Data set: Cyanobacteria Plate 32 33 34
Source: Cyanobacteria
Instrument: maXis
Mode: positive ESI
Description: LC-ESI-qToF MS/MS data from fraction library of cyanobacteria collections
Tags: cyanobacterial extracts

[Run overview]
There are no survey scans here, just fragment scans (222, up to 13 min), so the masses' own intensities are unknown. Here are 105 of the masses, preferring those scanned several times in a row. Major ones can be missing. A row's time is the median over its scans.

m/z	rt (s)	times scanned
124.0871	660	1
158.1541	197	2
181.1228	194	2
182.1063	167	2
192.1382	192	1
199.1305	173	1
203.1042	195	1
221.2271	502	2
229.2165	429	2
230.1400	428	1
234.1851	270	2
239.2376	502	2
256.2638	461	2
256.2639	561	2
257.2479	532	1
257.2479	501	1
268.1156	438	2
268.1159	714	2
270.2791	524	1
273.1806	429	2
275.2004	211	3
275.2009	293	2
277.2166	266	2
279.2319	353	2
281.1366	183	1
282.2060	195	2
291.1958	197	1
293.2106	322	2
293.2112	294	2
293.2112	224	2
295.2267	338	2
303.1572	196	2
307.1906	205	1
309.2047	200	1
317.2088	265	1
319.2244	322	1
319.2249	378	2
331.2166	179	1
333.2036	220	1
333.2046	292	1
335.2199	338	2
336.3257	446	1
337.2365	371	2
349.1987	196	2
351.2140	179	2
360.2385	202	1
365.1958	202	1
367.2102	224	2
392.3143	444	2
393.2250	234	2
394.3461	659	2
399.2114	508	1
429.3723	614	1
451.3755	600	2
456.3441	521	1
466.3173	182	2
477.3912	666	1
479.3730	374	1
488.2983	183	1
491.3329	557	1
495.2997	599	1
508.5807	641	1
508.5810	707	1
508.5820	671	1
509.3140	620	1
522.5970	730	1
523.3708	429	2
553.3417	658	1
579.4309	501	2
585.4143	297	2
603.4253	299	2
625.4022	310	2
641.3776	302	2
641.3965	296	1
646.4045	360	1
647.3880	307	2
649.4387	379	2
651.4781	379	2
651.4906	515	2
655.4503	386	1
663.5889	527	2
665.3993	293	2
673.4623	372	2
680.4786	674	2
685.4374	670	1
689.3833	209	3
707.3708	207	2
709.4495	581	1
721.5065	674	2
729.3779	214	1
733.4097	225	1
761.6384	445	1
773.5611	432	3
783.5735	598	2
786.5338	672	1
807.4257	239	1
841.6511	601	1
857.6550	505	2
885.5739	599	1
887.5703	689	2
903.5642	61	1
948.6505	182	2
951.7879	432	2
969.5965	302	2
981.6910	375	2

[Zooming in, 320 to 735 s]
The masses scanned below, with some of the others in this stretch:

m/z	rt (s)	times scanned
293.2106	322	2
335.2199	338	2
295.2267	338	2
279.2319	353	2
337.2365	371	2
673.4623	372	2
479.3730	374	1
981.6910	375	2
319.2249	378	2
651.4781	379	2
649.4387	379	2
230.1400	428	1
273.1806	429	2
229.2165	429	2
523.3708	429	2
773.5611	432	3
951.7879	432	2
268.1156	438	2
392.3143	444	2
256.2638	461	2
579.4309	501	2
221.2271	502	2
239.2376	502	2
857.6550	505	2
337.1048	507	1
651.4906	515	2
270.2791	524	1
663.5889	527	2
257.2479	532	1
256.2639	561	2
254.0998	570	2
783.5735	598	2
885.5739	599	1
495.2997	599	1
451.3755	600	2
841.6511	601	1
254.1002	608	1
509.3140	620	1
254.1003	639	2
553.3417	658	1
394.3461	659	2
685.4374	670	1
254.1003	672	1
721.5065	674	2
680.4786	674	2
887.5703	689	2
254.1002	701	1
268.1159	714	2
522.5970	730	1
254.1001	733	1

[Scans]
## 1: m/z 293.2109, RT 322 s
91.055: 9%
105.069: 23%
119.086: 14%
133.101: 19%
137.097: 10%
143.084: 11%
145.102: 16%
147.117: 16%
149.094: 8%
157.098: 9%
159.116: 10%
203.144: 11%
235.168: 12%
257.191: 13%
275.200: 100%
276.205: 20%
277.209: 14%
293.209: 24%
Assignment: Composition C18H29O3+; not identified further. Confidence 1.00.
Peak formulas, by exact mass: 91.055 C7H7+; 105.069 C8H9+; 119.086 C9H11+; 133.101 C10H13+; 137.097 C9H13O+; 143.084 C11H11+; 145.102 C11H13+; 147.117 C11H15+; 159.116 C12H15+; 203.144 C14H19O+ (loss of C4H10O2); 235.168 C15H23O2+ (loss of C3H6O); 257.191 C18H25O+ (loss of 2 H2O); 275.200 C18H27O2+ (loss of H2O); 293.209 C18H29O3+ (precursor)

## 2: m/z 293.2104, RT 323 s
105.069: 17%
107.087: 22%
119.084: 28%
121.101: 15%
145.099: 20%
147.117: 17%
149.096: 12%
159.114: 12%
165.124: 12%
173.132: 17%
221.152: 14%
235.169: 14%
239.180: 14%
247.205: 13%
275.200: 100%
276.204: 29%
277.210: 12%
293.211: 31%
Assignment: Composition C18H29O3+; not identified further. Confidence 0.99.
Candidates for C18H28O3 [M+H]+, with the chance of each: FA 18:4+1O, CCC=CCC1C(=O)C=CC1CCCCCCCC(=O)O: 0.07; CCC1OC(=O)CCCCCCCC=CC2C1CC1OC12: 0.03; not listed: 0.90
Peak formulas, by exact mass: 105.069 C8H9+; 121.101 C9H13+; 147.117 C11H15+; 149.096 C10H13O+; 173.132 C13H17+; 221.152 C14H21O2+ (loss of C4H8O); 235.169 C15H23O2+ (loss of C3H6O); 239.180 C18H23+ (loss of 3 H2O); 247.205 C17H27O+ (loss of CH2O2); 275.200 C18H27O2+ (loss of H2O); 293.211 C18H29O3+ (precursor)

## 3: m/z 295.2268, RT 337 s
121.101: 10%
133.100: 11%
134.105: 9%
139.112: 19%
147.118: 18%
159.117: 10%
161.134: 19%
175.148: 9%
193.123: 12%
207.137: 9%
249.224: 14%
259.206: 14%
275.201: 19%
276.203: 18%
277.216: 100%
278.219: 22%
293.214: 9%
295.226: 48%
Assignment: Composition C18H31O3+; not identified further. Confidence 1.00.
Peak formulas, by exact mass: 121.101 C9H13+; 133.100 C10H13+; 139.112 C9H15O+; 159.117 C12H15+; 175.148 C13H19+; 193.123 C12H17O2+; 207.137 C13H19O2+ (loss of C5H12O); 259.206 C18H27O+ (loss of 2 H2O); 277.216 C18H29O2+ (loss of H2O); 295.226 C18H31O3+ (precursor)

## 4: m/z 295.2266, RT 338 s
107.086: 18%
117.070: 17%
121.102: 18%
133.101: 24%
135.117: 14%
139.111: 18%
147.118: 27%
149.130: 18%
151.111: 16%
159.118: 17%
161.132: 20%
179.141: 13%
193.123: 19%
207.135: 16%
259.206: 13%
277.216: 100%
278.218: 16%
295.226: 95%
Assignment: Composition C18H31O3+; not identified further. Confidence 1.00.
Peak formulas, by exact mass: 107.086 C8H11+; 117.070 C9H9+; 121.102 C9H13+; 133.101 C10H13+; 135.117 C10H15+; 139.111 C9H15O+; 151.111 C10H15O+; 159.118 C12H15+; 161.132 C12H17+; 193.123 C12H17O2+; 259.206 C18H27O+ (loss of 2 H2O); 277.216 C18H29O2+ (loss of H2O); 295.226 C18H31O3+ (precursor)

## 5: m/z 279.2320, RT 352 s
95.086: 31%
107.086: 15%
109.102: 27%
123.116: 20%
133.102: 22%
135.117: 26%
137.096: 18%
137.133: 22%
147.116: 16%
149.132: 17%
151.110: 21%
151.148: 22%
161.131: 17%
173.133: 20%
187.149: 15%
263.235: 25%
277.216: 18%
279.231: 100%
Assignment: Composition C18H31O2+; not identified further. Confidence 1.00.
Peak formulas, by exact mass: 95.086 C7H11+; 107.086 C8H11+; 109.102 C8H13+; 123.116 C9H15+; 133.102 C10H13+; 135.117 C10H15+; 137.096 C9H13O+; 137.133 C10H17+; 147.116 C11H15+; 149.132 C11H17+; 151.148 C11H19+; 279.231 C18H31O2+ (precursor)

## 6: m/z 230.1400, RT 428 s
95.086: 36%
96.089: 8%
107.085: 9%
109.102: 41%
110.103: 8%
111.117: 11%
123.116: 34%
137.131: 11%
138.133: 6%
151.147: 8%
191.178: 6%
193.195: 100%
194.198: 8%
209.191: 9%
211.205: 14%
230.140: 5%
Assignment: Small ions: 151.147 C11H19+, 123.116 C9H15+, 111.117 C8H15+, 109.102 C8H13+, 107.085 C8H11+, 95.086 C7H11+. Formula: undetermined. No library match.

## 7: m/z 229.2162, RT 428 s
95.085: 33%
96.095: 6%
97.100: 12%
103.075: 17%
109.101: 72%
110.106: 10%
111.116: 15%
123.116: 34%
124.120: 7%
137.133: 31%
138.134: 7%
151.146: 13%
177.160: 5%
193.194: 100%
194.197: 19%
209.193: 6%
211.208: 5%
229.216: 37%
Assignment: Ion C14H29O2+, likely [M+H]+ of C14H28O2; structure open. Confidence 0.97.
Peak formulas, by exact mass: 95.085 C7H11+; 97.100 C7H13+; 103.075 C5H11O2+; 109.101 C8H13+; 111.116 C8H15+; 123.116 C9H15+; 193.194 C14H25+ (loss of 2 H2O); 229.216 C14H29O2+ (precursor)

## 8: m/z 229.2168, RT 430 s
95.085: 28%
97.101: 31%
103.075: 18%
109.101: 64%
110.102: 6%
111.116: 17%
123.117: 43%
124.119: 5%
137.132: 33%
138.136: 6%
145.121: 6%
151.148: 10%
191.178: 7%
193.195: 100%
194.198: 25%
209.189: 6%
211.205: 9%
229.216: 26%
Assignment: Composition C14H29O2+; not identified further. Confidence 1.00.
Peak formulas, by exact mass: 95.085 C7H11+; 97.101 C7H13+; 103.075 C5H11O2+; 109.101 C8H13+; 111.116 C8H15+; 123.117 C9H15+; 145.121 C8H17O2+ (loss of C6H12); 151.148 C11H19+; 193.195 C14H25+ (loss of 2 H2O); 211.205 C14H27O+ (loss of H2O); 229.216 C14H29O2+ (precursor)

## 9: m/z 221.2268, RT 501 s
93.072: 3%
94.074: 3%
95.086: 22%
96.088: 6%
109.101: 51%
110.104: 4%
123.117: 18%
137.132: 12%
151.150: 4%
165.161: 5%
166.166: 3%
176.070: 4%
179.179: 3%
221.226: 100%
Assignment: Composition C16H29+; not identified further. Confidence 0.92.
Peak formulas, by exact mass: 95.086 C7H11+; 109.101 C8H13+; 123.117 C9H15+ (loss of C7H14); 137.132 C10H17+ (loss of C6H12); 179.179 C13H23+ (loss of C3H6); 221.226 C16H29+ (precursor)

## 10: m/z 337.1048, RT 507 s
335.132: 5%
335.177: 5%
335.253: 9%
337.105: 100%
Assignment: Best ion formula, uncertain: C18H18NaO5+.

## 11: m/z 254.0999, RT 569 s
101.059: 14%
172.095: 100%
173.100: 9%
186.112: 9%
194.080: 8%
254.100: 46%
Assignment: Ion C10H17NNaO5+, likely [M+Na]+ of C10H17NO5; structure open. Confidence 0.91. Likely class: Carboxylic acids and derivatives.
Candidates for C10H17NO5 [M+Na]+, with the chance of each: 2-[acetyl(2-acetyloxyethyl)amino]ethyl acetate, CC(=O)OCCN(CCOC(C)=O)C(C)=O: 0.42; (2-acetamido-3-acetyloxybutyl) acetate, CC(=O)NC(COC(C)=O)C(C)OC(C)=O: 0.04; CC(=O)OCC(COC(C)=O)N(C)C(C)=O (in silico): 0.03; not listed: 0.51
Peak formulas, by exact mass: 101.059 C5H9O2+; 172.095 C6H15NNaO3+ (loss of C4H2O2); 186.112 C9H16NO3+ (loss of CHNaO2); 194.080 C8H13NNaO3+ (loss of C2H4O2); 254.100 C10H17NNaO5+ (precursor)

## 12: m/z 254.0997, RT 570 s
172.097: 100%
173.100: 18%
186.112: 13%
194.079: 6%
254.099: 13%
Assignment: Ion C10H17NNaO5+, likely [M+Na]+ of C10H17NO5; structure open. Confidence 0.91. Likely class: Carboxylic acids and derivatives.
Candidates for C10H17NO5 [M+Na]+, with the chance of each: 2-[acetyl(2-acetyloxyethyl)amino]ethyl acetate, CC(=O)OCCN(CCOC(C)=O)C(C)=O: 0.42; (2-acetamido-3-acetyloxybutyl) acetate, CC(=O)NC(COC(C)=O)C(C)OC(C)=O: 0.04; CC(=O)OCC(COC(C)=O)N(C)C(C)=O (in silico): 0.03; not listed: 0.51
Peak formulas, by exact mass: 172.097 C8H14NO3+ (loss of C2H3NaO2); 186.112 C9H16NO3+ (loss of CHNaO2); 194.079 C8H13NNaO3+ (loss of C2H4O2); 254.099 C10H17NNaO5+ (precursor)

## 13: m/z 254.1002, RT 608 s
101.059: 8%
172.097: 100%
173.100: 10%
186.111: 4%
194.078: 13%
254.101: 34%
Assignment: Ion C10H17NNaO5+, likely [M+Na]+ of C10H17NO5; structure open. Confidence 0.91. Likely class: Carboxylic acids and derivatives.
Candidates for C10H17NO5 [M+Na]+, with the chance of each: 2-[acetyl(2-acetyloxyethyl)amino]ethyl acetate, CC(=O)OCCN(CCOC(C)=O)C(C)=O: 0.42; (2-acetamido-3-acetyloxybutyl) acetate, CC(=O)NC(COC(C)=O)C(C)OC(C)=O: 0.04; CC(=O)OCC(COC(C)=O)N(C)C(C)=O (in silico): 0.03; not listed: 0.51
Peak formulas, by exact mass: 101.059 C5H9O2+; 172.097 C8H14NO3+ (loss of C2H3NaO2); 194.078 C8H13NNaO3+ (loss of C2H4O2); 254.101 C10H17NNaO5+ (precursor)

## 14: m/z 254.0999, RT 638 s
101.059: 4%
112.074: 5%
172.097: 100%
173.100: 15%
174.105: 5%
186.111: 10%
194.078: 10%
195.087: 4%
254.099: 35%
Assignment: Ion C10H17NNaO5+, likely [M+Na]+ of C10H17NO5; structure open. Confidence 0.91. Likely class: Carboxylic acids and derivatives.
Candidates for C10H17NO5 [M+Na]+, with the chance of each: 2-[acetyl(2-acetyloxyethyl)amino]ethyl acetate, CC(=O)OCCN(CCOC(C)=O)C(C)=O: 0.42; (2-acetamido-3-acetyloxybutyl) acetate, CC(=O)NC(COC(C)=O)C(C)OC(C)=O: 0.04; CC(=O)OCC(COC(C)=O)N(C)C(C)=O (in silico): 0.03; not listed: 0.51
Peak formulas, by exact mass: 101.059 C5H9O2+; 172.097 C8H14NO3+ (loss of C2H3NaO2); 194.078 C8H13NNaO3+ (loss of C2H4O2); 254.099 C10H17NNaO5+ (precursor)

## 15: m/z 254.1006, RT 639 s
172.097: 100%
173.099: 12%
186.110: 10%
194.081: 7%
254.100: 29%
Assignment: Ion C10H17NNaO5+, likely [M+Na]+ of C10H17NO5; structure open. Confidence 0.91. Likely class: Carboxylic acids and derivatives.
Candidates for C10H17NO5 [M+Na]+, with the chance of each: 2-[acetyl(2-acetyloxyethyl)amino]ethyl acetate, CC(=O)OCCN(CCOC(C)=O)C(C)=O: 0.42; (2-acetamido-3-acetyloxybutyl) acetate, CC(=O)NC(COC(C)=O)C(C)OC(C)=O: 0.04; CC(=O)OCC(COC(C)=O)N(C)C(C)=O (in silico): 0.03; not listed: 0.51
Peak formulas, by exact mass: 172.097 C8H14NO3+ (loss of C2H3NaO2); 194.081 C10H12NO3+; 254.100 C10H17NNaO5+ (precursor)

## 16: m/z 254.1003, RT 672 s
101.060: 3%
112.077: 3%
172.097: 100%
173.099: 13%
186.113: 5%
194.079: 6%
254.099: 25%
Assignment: Ion C10H17NNaO5+, likely [M+Na]+ of C10H17NO5; structure open. Confidence 0.91. Likely class: Carboxylic acids and derivatives.
Candidates for C10H17NO5 [M+Na]+, with the chance of each: 2-[acetyl(2-acetyloxyethyl)amino]ethyl acetate, CC(=O)OCCN(CCOC(C)=O)C(C)=O: 0.42; (2-acetamido-3-acetyloxybutyl) acetate, CC(=O)NC(COC(C)=O)C(C)OC(C)=O: 0.04; CC(=O)OCC(COC(C)=O)N(C)C(C)=O (in silico): 0.03; not listed: 0.51
Peak formulas, by exact mass: 172.097 C8H14NO3+ (loss of C2H3NaO2); 186.113 C9H16NO3+ (loss of CHNaO2); 194.079 C8H13NNaO3+ (loss of C2H4O2); 254.099 C10H17NNaO5+ (precursor)

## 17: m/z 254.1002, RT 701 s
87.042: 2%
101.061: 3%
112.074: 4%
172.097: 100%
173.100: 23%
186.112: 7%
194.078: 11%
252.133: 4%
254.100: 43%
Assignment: Ion C10H17NNaO5+, likely [M+Na]+ of C10H17NO5; structure open. Confidence 0.91. Likely class: Carboxylic acids and derivatives.
Candidates for C10H17NO5 [M+Na]+, with the chance of each: 2-[acetyl(2-acetyloxyethyl)amino]ethyl acetate, CC(=O)OCCN(CCOC(C)=O)C(C)=O: 0.42; (2-acetamido-3-acetyloxybutyl) acetate, CC(=O)NC(COC(C)=O)C(C)OC(C)=O: 0.04; CC(=O)OCC(COC(C)=O)N(C)C(C)=O (in silico): 0.03; not listed: 0.51
Peak formulas, by exact mass: 172.097 C8H14NO3+ (loss of C2H3NaO2); 186.112 C9H16NO3+ (loss of CHNaO2); 194.078 C8H13NNaO3+ (loss of C2H4O2); 254.100 C10H17NNaO5+ (precursor)

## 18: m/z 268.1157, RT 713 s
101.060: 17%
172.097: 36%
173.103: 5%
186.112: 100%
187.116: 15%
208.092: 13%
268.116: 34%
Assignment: Ion C11H19NNaO5+, likely [M+Na]+ of C11H19NO5; structure open. Confidence 0.96. Likely class: Carboxylic acids and derivatives.
Candidates for C11H19NO5 [M+Na]+, with the chance of each: CCC(=O)OCCN(CCOC(C)=O)C(C)=O (in silico): 0.11; 2-[formyl(2-propanoyloxyethyl)amino]ethyl propanoate, CCC(=O)OCCN(C=O)CCOC(=O)CC: 0.09; not listed: 0.80
Peak formulas, by exact mass: 101.060 C5H9O2+; 172.097 C8H14NO3+ (loss of C3H5NaO2); 186.112 C9H16NO3+ (loss of C2H3NaO2); 268.116 C11H19NNaO5+ (precursor)

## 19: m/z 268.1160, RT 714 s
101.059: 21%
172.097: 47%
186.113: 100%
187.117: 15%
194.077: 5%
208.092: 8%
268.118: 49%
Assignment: Ion C11H19NNaO5+, likely [M+Na]+ of C11H19NO5; structure open. Confidence 0.96. Likely class: Carboxylic acids and derivatives.
Candidates for C11H19NO5 [M+Na]+, with the chance of each: CCC(=O)OCCN(CCOC(C)=O)C(C)=O (in silico): 0.11; 2-[formyl(2-propanoyloxyethyl)amino]ethyl propanoate, CCC(=O)OCCN(C=O)CCOC(=O)CC: 0.09; not listed: 0.80
Peak formulas, by exact mass: 101.059 C5H9O2+; 172.097 C8H14NO3+ (loss of C3H5NaO2); 186.113 C9H16NO3+ (loss of C2H3NaO2); 194.077 C8H13NNaO3+ (loss of C3H6O2); 268.118 C11H19NNaO5+ (precursor)

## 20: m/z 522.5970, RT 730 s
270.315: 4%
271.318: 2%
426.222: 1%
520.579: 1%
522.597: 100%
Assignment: Composition C36H76N+; not identified further. Confidence 0.99. Likely class: Organonitrogen compounds.
Peak formulas, by exact mass: 270.315 C18H40N+; 522.597 C36H76N+ (precursor)

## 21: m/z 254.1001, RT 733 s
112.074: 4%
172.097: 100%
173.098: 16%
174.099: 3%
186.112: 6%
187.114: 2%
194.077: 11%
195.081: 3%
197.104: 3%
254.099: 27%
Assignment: Ion C10H17NNaO5+, likely [M+Na]+ of C10H17NO5; structure open. Confidence 0.91. Likely class: Carboxylic acids and derivatives.
Candidates for C10H17NO5 [M+Na]+, with the chance of each: 2-[acetyl(2-acetyloxyethyl)amino]ethyl acetate, CC(=O)OCCN(CCOC(C)=O)C(C)=O: 0.42; (2-acetamido-3-acetyloxybutyl) acetate, CC(=O)NC(COC(C)=O)C(C)OC(C)=O: 0.04; CC(=O)OCC(COC(C)=O)N(C)C(C)=O (in silico): 0.03; not listed: 0.51
Peak formulas, by exact mass: 172.097 C8H14NO3+ (loss of C2H3NaO2); 186.112 C9H16NO3+ (loss of CHNaO2); 194.077 C8H13NNaO3+ (loss of C2H4O2); 254.099 C10H17NNaO5+ (precursor)

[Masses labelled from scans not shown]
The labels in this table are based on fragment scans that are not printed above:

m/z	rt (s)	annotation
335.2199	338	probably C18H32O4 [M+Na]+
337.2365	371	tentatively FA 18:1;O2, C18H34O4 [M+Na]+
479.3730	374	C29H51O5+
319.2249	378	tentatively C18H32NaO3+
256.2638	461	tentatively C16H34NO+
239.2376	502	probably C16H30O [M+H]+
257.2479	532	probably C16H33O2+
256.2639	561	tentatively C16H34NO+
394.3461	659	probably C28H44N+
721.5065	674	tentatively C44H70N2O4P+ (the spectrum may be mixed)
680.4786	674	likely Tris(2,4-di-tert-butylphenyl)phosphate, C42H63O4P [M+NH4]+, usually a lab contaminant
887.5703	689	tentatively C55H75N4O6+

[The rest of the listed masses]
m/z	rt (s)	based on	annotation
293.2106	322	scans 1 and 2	C18H29O3+
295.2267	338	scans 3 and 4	C18H31O3+
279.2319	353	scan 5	C18H31O2+
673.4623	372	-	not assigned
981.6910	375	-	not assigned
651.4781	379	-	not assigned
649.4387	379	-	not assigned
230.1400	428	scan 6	not assigned
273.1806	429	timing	probably [M+2Na-H]+ of the molecule that gives 229.2165 (C14H28O2)
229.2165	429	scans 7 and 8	probably C14H28O2 [M+H]+
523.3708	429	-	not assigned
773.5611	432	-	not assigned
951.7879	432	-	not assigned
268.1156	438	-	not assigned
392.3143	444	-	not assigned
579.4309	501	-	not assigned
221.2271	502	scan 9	C16H29+
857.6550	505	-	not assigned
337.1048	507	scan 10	tentatively C18H18NaO5+
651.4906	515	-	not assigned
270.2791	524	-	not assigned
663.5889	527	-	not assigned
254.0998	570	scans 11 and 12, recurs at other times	probably C10H17NO5 [M+Na]+ (perhaps background, or a peak's tail)
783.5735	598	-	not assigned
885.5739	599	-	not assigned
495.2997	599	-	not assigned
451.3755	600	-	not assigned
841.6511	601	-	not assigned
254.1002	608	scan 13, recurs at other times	probably C10H17NO5 [M+Na]+ (perhaps background, or a peak's tail)
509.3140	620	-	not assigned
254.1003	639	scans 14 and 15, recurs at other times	probably C10H17NO5 [M+Na]+ (perhaps background, or a peak's tail)
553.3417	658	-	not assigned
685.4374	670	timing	probably [M+Na]+ of the molecule that gives 680.4786 (likely Tris(2,4-di-tert-butylphenyl)phosphate), usually a lab contaminant
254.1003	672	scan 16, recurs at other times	probably C10H17NO5 [M+Na]+ (perhaps background, or a peak's tail)
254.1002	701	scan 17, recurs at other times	probably C10H17NO5 [M+Na]+ (perhaps background, or a peak's tail)
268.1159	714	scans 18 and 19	probably C11H19NO5 [M+Na]+
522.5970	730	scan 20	C36H76N+
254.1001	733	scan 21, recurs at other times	probably C10H17NO5 [M+Na]+ (perhaps background, or a peak's tail)

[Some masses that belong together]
- At 429 s, 2 masses probably come from one molecule, C14H28O2: 229.2165 [M+H]+ and 273.1806 [M+2Na-H]+.
- At 674 s, 2 masses probably come from one molecule, likely Tris(2,4-di-tert-butylphenyl)phosphate (C42H63O4P), usually a lab contaminant: 680.4786 [M+NH4]+ and 685.4374 [M+Na]+.